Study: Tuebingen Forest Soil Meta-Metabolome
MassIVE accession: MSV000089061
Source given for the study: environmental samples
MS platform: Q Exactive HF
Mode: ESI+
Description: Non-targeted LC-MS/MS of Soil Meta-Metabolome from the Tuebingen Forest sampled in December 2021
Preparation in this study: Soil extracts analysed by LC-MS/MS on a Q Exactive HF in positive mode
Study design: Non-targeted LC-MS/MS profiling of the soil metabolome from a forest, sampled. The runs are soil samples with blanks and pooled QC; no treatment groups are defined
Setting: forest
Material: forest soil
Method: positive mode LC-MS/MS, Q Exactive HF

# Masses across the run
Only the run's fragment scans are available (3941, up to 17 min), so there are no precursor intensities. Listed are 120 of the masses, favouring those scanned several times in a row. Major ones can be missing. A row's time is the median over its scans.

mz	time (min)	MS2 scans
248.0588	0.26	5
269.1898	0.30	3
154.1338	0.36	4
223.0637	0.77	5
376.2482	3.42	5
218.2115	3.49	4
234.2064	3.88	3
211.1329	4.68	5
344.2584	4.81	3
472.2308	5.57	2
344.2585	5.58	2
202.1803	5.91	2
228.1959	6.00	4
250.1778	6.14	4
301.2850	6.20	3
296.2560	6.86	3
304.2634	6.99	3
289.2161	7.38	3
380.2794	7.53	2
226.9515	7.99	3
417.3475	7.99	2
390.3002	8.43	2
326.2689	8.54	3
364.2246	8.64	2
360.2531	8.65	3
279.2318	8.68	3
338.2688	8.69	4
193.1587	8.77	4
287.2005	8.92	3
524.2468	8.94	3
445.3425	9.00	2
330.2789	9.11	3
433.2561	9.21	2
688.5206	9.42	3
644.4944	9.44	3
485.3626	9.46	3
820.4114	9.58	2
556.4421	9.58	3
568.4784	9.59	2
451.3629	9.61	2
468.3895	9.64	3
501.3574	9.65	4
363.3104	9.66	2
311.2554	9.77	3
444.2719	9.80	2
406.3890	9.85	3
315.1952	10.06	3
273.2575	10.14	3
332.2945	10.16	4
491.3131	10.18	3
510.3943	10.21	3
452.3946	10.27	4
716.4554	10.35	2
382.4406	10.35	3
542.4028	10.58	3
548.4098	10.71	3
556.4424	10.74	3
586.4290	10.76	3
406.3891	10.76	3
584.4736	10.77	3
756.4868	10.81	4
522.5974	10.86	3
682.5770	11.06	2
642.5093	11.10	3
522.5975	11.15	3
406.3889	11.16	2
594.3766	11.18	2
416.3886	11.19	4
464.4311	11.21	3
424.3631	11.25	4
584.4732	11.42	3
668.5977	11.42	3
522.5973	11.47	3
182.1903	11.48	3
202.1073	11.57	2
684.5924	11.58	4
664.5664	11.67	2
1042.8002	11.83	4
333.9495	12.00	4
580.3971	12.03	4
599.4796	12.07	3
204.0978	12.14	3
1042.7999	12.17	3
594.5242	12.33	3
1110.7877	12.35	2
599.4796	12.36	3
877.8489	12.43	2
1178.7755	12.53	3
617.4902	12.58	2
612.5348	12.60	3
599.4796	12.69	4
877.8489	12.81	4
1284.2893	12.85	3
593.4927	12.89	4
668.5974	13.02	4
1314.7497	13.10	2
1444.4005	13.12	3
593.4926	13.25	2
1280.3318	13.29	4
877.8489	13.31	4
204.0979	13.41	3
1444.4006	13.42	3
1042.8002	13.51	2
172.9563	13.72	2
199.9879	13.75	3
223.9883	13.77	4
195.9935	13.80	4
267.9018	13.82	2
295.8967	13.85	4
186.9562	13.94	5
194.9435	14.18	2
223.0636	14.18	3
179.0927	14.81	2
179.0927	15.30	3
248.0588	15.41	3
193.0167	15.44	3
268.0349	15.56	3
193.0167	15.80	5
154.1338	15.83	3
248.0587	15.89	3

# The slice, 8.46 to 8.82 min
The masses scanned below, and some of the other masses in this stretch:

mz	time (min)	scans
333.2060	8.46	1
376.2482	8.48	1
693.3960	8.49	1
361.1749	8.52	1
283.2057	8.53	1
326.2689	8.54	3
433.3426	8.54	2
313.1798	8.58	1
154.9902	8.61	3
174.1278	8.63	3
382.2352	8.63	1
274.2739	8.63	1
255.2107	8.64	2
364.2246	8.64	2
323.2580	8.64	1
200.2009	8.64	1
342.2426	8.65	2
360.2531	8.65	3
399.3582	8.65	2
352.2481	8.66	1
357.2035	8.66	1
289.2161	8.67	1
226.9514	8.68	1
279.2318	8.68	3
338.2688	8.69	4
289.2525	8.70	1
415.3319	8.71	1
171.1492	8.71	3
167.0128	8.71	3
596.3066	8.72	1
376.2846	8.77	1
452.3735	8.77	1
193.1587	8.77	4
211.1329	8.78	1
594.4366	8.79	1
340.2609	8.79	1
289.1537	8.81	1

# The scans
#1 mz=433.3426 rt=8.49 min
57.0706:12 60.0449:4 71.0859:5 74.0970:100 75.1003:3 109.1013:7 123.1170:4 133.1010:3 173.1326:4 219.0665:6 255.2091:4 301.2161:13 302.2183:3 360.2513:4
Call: Fragment formulas: 301.2161 C20H29O2+, 109.1013 C8H13+, 74.0970 C4H12N+, 71.0859 C5H11+, 60.0449 C2H6NO+, 57.0706 C4H9+. Tentative composition C26H45N2O3+.

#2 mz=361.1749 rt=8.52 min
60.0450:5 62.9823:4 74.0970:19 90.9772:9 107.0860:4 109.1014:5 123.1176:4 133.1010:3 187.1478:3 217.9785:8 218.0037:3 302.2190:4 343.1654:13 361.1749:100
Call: Neutral losses: H2O to 343.1654. Low-mass fragments fit 133.1010 C10H13+, 109.1014 C8H13+, 107.0860 C8H11+.

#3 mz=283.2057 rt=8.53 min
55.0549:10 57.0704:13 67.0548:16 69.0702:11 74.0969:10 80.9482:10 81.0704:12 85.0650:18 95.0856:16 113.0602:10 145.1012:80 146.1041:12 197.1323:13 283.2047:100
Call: Fragments: 145.1012 C11H13+, 95.0856 C7H11+, 85.0650 C5H9O+, 67.0548 C5H7+. The ion is C20H27O+.
Ranked candidates for C20H26O [M+H]+: 3,4-didehydroretinal, CC(C=CC=C(C)C=CC1=C(C)C=CCC1(C)C)=CC=O, p=0.21 | CC1C=CC2(C)C(=C1)C=CC1C2CCC2(C)C(=O)CCC12, p=0.06 | something else, p=0.73

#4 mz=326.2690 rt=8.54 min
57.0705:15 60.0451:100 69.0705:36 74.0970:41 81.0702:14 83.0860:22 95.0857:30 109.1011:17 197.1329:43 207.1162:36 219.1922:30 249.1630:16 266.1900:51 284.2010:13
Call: Peaks explained: 109.1011 C8H13+, 95.0857 C7H11+, 83.0860 C6H11+, 74.0970 C4H12N+, 69.0705 C5H9+, 60.0451 C2H6NO+. The ion is C19H36NO3+.

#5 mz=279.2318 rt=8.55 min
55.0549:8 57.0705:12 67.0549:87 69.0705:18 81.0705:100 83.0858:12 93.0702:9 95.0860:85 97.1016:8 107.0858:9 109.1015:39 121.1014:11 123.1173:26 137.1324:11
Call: Fragments: 95.0860 C7H11+, 81.0705 C6H9+, 67.0549 C5H7+. The ion is C18H31O2+. Likely class: Fatty Acyls.

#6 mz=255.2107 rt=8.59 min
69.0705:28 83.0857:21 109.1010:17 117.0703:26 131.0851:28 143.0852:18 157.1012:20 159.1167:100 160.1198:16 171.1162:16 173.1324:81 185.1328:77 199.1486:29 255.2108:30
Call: Fragments: 173.1324 C13H17+, 159.1167 C12H15+. The ion is C19H27+.
Ranked candidates: 18-Norabieta-8,11,13-trien-4-ol, CC(C)c1ccc2c(c1)CCC1C(C)(O)CCCC21C as [M+H-H2O]+, p=0.38 | C=C1CCCC2(C)c3ccc(C(C)C)cc3CCC12 as [M+H]+, p=0.17 | CC1=CCC2(C)c3ccc(C(C)C)cc3CCC2C1 as [M+H]+, p=0.04 | something else, p=0.41

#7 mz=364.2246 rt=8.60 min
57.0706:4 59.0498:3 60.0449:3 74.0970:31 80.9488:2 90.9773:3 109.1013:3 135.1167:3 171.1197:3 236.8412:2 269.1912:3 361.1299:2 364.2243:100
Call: The ion is C19H35KNO3+. This ion alone may not settle the call.

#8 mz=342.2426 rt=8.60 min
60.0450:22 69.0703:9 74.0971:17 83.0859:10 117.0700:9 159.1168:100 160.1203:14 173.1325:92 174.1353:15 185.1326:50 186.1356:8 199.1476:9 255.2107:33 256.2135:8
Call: Peaks explained: 255.2107 C19H27+, 185.1326 C14H17+, 173.1325 C13H17+, 159.1168 C12H15+, 74.0971 C4H12N+, 60.0450 C2H6NO+. Likely formula C22H31NO2 ([M+H]+, ion C22H32NO2+). Likely class: Prenol lipids.
Ranked candidates for C22H31NO2 [M+H]+: CC(=O)NC(=O)C1(C)CCCC2(C)c3ccc(C(C)C)cc3CCC12 (in silico), p=0.12 | something else, p=0.88

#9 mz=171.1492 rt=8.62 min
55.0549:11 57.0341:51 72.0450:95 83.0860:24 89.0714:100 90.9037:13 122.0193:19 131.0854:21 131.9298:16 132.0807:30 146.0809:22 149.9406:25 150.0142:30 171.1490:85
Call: Fragments: 89.0714 C3H9N2O+, 83.0860 C6H11+, 72.0450 C3H6NO+, 57.0341 C3H5O+, 55.0549 C4H7+. Likely formula C9H18N2O ([M+H]+, ion C9H19N2O+).

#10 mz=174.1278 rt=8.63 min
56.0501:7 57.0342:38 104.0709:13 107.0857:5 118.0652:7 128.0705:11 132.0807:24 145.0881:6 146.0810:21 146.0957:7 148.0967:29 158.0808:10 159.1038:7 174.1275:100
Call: Neutral losses: C2H4 to 146.0957, C3H6 to 132.0807, C4H8 to 118.0652. Peaks explained: 146.0957 C10H12N+, 132.0807 C9H10N+, 118.0652 C8H8N+, 107.0857 C8H11+, 56.0501 C3H6N+. Tentative composition C12H16N+.

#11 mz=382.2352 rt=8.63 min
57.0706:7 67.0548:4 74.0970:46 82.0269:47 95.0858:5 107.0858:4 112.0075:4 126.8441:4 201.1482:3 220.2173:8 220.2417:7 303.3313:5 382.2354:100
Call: Likely formula C22H33NO3 ([M+Na]+, ion C22H33NNaO3+). This scan alone may not settle the call.
Ranked candidates for C22H33NO3 [M+Na]+: CC(=O)NC1CCC2(C)C(=CCC3C2CCC2(C)C(C(=O)O)CCC32)C1, p=0.26 | CC1(C(=O)O)CCCC2(C)C3CC4C#CC3(CCC12)CC4C[N+](C)(C)[O-], p=0.07 | something else, p=0.67

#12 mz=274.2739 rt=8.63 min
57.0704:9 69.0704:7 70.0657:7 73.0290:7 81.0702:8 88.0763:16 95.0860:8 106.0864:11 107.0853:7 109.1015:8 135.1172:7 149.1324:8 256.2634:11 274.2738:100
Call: Peaks explained: 256.2634 C16H34NO+, 81.0702 C6H9+, 57.0704 C4H9+. The ion is C16H36NO2+.

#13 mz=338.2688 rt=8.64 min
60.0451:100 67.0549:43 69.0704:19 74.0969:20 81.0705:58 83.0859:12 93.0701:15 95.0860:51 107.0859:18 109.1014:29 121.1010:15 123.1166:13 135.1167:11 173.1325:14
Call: The ion is C20H36NO3+.

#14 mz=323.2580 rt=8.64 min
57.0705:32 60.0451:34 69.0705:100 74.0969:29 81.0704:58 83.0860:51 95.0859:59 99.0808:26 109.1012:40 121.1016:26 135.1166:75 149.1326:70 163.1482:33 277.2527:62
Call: Neutral losses: CH2O2 to 277.2527. Peaks explained: 135.1166 C10H15+, 69.0705 C5H9+. Likely formula C20H34O3 ([M+H]+, ion C20H35O3+). Likely class: Prenol lipids.
Ranked candidates for C20H34O3 [M+H]+: Imbricatolic Acid, C=C1CCC2C(C)(C(=O)O)CCCC2(C)C1CCC(C)CCO, p=0.13 | something else, p=0.87

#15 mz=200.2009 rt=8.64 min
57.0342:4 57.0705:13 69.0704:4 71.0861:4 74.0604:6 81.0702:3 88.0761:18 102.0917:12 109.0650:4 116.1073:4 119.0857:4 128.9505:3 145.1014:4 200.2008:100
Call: Assigned product ions: 102.0917 C5H12NO+, 88.0761 C4H10NO+, 57.0705 C4H9+. Likely formula C12H25NO ([M+H]+, ion C12H26NO+). Likely class: Fatty Acyls.
Ranked candidates for C12H25NO [M+H]+: Dodecanamide, CCCCCCCCCCCC(N)=O, p=0.38 | N,N-Dimethyldecanamide, CCCCCCCCCC(=O)N(C)C, p=0.06 | something else, p=0.56

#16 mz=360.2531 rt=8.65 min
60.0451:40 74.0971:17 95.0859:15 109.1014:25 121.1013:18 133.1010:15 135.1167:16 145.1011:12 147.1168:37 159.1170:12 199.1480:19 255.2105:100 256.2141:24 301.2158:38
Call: Comes out with scan 11, and the two masses fit one molecule, C22H33NO3, as [M+Na]+ there and [M+H]+ here. That would make the ion C22H34NO3+.

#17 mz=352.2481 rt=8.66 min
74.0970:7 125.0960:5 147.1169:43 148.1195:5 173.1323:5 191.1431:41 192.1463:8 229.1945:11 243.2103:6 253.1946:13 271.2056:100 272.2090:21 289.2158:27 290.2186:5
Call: Fragments: 271.2056 C19H27O+, 191.1431 C13H19O+, 147.1169 C11H15+. The ion is C20H34NO4+.

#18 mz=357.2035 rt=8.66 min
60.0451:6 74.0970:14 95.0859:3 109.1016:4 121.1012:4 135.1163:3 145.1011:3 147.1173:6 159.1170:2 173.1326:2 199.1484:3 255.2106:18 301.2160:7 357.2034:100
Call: Likely formula C20H30O4 ([M+Na]+, ion C20H30NaO4+).

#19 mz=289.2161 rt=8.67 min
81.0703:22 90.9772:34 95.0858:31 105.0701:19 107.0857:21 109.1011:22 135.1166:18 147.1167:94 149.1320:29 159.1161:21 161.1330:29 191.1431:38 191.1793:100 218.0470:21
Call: Peaks explained: 191.1793 C14H23+, 191.1431 C13H19O+, 147.1167 C11H15+. The ion is C19H29O2+.

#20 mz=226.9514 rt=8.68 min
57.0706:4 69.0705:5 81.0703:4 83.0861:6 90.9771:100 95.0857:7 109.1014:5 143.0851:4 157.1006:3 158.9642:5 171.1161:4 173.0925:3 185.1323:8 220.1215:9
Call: Reads as salt cluster ion.

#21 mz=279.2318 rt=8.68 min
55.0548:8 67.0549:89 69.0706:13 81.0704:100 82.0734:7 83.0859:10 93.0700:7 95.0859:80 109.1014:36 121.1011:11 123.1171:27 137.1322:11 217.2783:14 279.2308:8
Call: Assigned product ions: 95.0859 C7H11+, 81.0704 C6H9+, 67.0549 C5H7+. The ion is C18H31O2+. Likely class: Fatty Acyls.

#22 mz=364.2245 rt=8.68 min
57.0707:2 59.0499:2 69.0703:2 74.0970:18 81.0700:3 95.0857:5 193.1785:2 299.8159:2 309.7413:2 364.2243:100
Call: Appears at about the same time as scan 8, and the two masses fit one molecule, C22H31NO2, as [M+H]+ there and [M+Na]+ here. Going by this scan only: The ion is C19H35KNO3+. This ion alone may not settle the call.

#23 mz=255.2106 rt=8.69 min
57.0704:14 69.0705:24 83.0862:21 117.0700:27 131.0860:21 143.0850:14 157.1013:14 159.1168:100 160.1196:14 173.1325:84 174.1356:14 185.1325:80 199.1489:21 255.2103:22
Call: Fragment formulas: 173.1325 C13H17+, 159.1168 C12H15+. The ion is C19H27+.
Ranked candidates: 18-Norabieta-8,11,13-trien-4-ol, CC(C)c1ccc2c(c1)CCC1C(C)(O)CCCC21C as [M+H-H2O]+, p=0.38 | C=C1CCCC2(C)c3ccc(C(C)C)cc3CCC12 as [M+H]+, p=0.17 | CC1=CCC2(C)c3ccc(C(C)C)cc3CCC2C1 as [M+H]+, p=0.04 | something else, p=0.41

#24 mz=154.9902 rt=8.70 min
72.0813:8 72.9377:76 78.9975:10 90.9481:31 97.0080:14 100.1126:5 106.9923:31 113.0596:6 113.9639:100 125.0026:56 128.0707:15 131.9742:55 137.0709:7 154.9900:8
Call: Likely iron adduct ion: FeC4H7N2O+.

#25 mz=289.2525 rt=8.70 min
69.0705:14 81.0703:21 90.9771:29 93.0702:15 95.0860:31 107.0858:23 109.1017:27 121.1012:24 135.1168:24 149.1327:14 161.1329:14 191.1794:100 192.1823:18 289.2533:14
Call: Assigned ions: 191.1794 C14H23+, 135.1168 C10H15+, 121.1012 C9H13+, 109.1017 C8H13+, 107.0858 C8H11+, 95.0860 C7H11+. The ion is C20H33O+.

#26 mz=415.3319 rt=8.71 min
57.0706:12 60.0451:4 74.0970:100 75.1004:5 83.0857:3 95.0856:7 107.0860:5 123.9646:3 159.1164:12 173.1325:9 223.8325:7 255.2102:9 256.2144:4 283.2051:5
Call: Fragments: 173.1325 C13H17+, 159.1164 C12H15+, 74.0970 C4H12N+, 57.0706 C4H9+. Tentative composition C26H43N2O2+.

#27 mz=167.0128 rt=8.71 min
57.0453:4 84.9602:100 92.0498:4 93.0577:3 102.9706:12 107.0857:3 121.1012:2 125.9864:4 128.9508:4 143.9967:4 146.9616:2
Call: Reads as inorganic or metal-containing ion.

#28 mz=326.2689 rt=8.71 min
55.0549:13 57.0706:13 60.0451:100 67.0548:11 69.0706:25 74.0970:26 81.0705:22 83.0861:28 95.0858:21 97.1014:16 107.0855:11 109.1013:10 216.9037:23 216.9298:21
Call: Assigned ions: 83.0861 C6H11+, 74.0970 C4H12N+, 69.0706 C5H9+, 60.0451 C2H6NO+. The ion is C19H36NO3+.

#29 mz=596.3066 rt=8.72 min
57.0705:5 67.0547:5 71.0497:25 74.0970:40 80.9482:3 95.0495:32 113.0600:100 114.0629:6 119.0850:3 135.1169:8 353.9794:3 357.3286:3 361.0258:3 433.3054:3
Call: Assigned product ions: 135.1169 C10H15+, 113.0600 C6H9O2+, 95.0495 C6H7O+, 71.0497 C4H7O+. Tentative composition C30H46NO11+.

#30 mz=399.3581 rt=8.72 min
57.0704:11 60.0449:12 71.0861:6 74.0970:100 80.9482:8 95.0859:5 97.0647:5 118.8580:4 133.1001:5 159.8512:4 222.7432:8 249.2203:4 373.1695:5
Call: Low-mass fragments fit 71.0861 C5H11+, 60.0449 C2H6NO+.

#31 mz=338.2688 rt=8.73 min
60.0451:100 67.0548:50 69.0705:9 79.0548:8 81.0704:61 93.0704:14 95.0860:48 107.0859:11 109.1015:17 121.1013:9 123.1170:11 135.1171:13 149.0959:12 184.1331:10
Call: Fragments: 109.1015 C8H13+, 95.0860 C7H11+, 93.0704 C7H9+, 81.0704 C6H9+, 67.0548 C5H7+, 60.0451 C2H6NO+. The ion is C20H36NO3+.

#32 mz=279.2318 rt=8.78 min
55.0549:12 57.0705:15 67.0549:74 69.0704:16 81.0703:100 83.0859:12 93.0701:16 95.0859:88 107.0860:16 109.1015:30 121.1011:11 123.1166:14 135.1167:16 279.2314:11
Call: Assigned ions: 95.0859 C7H11+, 81.0703 C6H9+. The ion is C18H31O2+. Likely class: Fatty Acyls.

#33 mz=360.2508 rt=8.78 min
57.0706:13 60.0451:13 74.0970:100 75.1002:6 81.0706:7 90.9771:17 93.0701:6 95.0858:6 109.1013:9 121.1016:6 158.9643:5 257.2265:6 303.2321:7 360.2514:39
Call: Comes out with scan 11, and together they fit one molecule, C22H33NO3, as [M+Na]+ there and [M+H]+ here. Going by this scan only: The ion is C20H35NNaO3+. This ion alone may not settle the call.

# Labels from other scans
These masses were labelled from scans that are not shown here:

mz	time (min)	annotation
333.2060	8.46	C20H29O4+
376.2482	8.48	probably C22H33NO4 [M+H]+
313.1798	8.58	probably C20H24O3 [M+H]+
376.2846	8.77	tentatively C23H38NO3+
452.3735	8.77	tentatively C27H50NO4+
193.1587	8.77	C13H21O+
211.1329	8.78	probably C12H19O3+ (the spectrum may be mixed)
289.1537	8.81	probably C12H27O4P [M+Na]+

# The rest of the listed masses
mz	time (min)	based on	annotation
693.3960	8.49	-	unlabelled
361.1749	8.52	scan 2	unlabelled
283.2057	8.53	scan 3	C20H27O+
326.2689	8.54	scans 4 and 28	C19H36NO3+
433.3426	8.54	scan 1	tentatively C26H45N2O3+
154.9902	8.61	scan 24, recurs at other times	probably an iron adduct ion (perhaps background, or a peak's tail)
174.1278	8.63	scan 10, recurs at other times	tentatively C12H16N+ (perhaps background, or a peak's tail)
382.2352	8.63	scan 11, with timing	probably [M+Na]+ of the molecule that gives 360.2531 (C22H33NO3)
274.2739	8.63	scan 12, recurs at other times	C16H36NO2+ (perhaps background, or a peak's tail)
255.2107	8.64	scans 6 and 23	C19H27+
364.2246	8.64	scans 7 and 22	probably C19H35KNO3+
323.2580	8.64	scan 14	probably C20H34O3 [M+H]+
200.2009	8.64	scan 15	probably C12H25NO [M+H]+
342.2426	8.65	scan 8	probably C22H31NO2 [M+H]+
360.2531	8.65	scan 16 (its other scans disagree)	probably C22H33NO3 [M+H]+
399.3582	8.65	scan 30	unlabelled
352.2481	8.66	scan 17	C20H34NO4+
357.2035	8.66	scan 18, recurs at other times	probably C20H30O4 [M+Na]+ (perhaps background, or a peak's tail)
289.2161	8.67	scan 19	C19H29O2+
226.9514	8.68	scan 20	probably a salt cluster ion
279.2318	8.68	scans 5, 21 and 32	C18H31O2+
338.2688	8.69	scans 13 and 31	C20H36NO3+
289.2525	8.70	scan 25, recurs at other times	C20H33O+ (perhaps background, or a peak's tail)
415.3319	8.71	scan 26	tentatively C26H43N2O2+
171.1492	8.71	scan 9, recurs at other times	probably C9H18N2O [M+H]+ (perhaps background, or a peak's tail)
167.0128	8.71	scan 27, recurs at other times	probably an inorganic or metal-containing ion (perhaps background, or a peak's tail)
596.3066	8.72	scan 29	tentatively C30H46NO11+
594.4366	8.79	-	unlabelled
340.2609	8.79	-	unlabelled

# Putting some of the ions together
- At 8.65 min, 2 masses probably come from one molecule, C22H33NO3: 360.2531 [M+H]+ and 382.2352 [M+Na]+.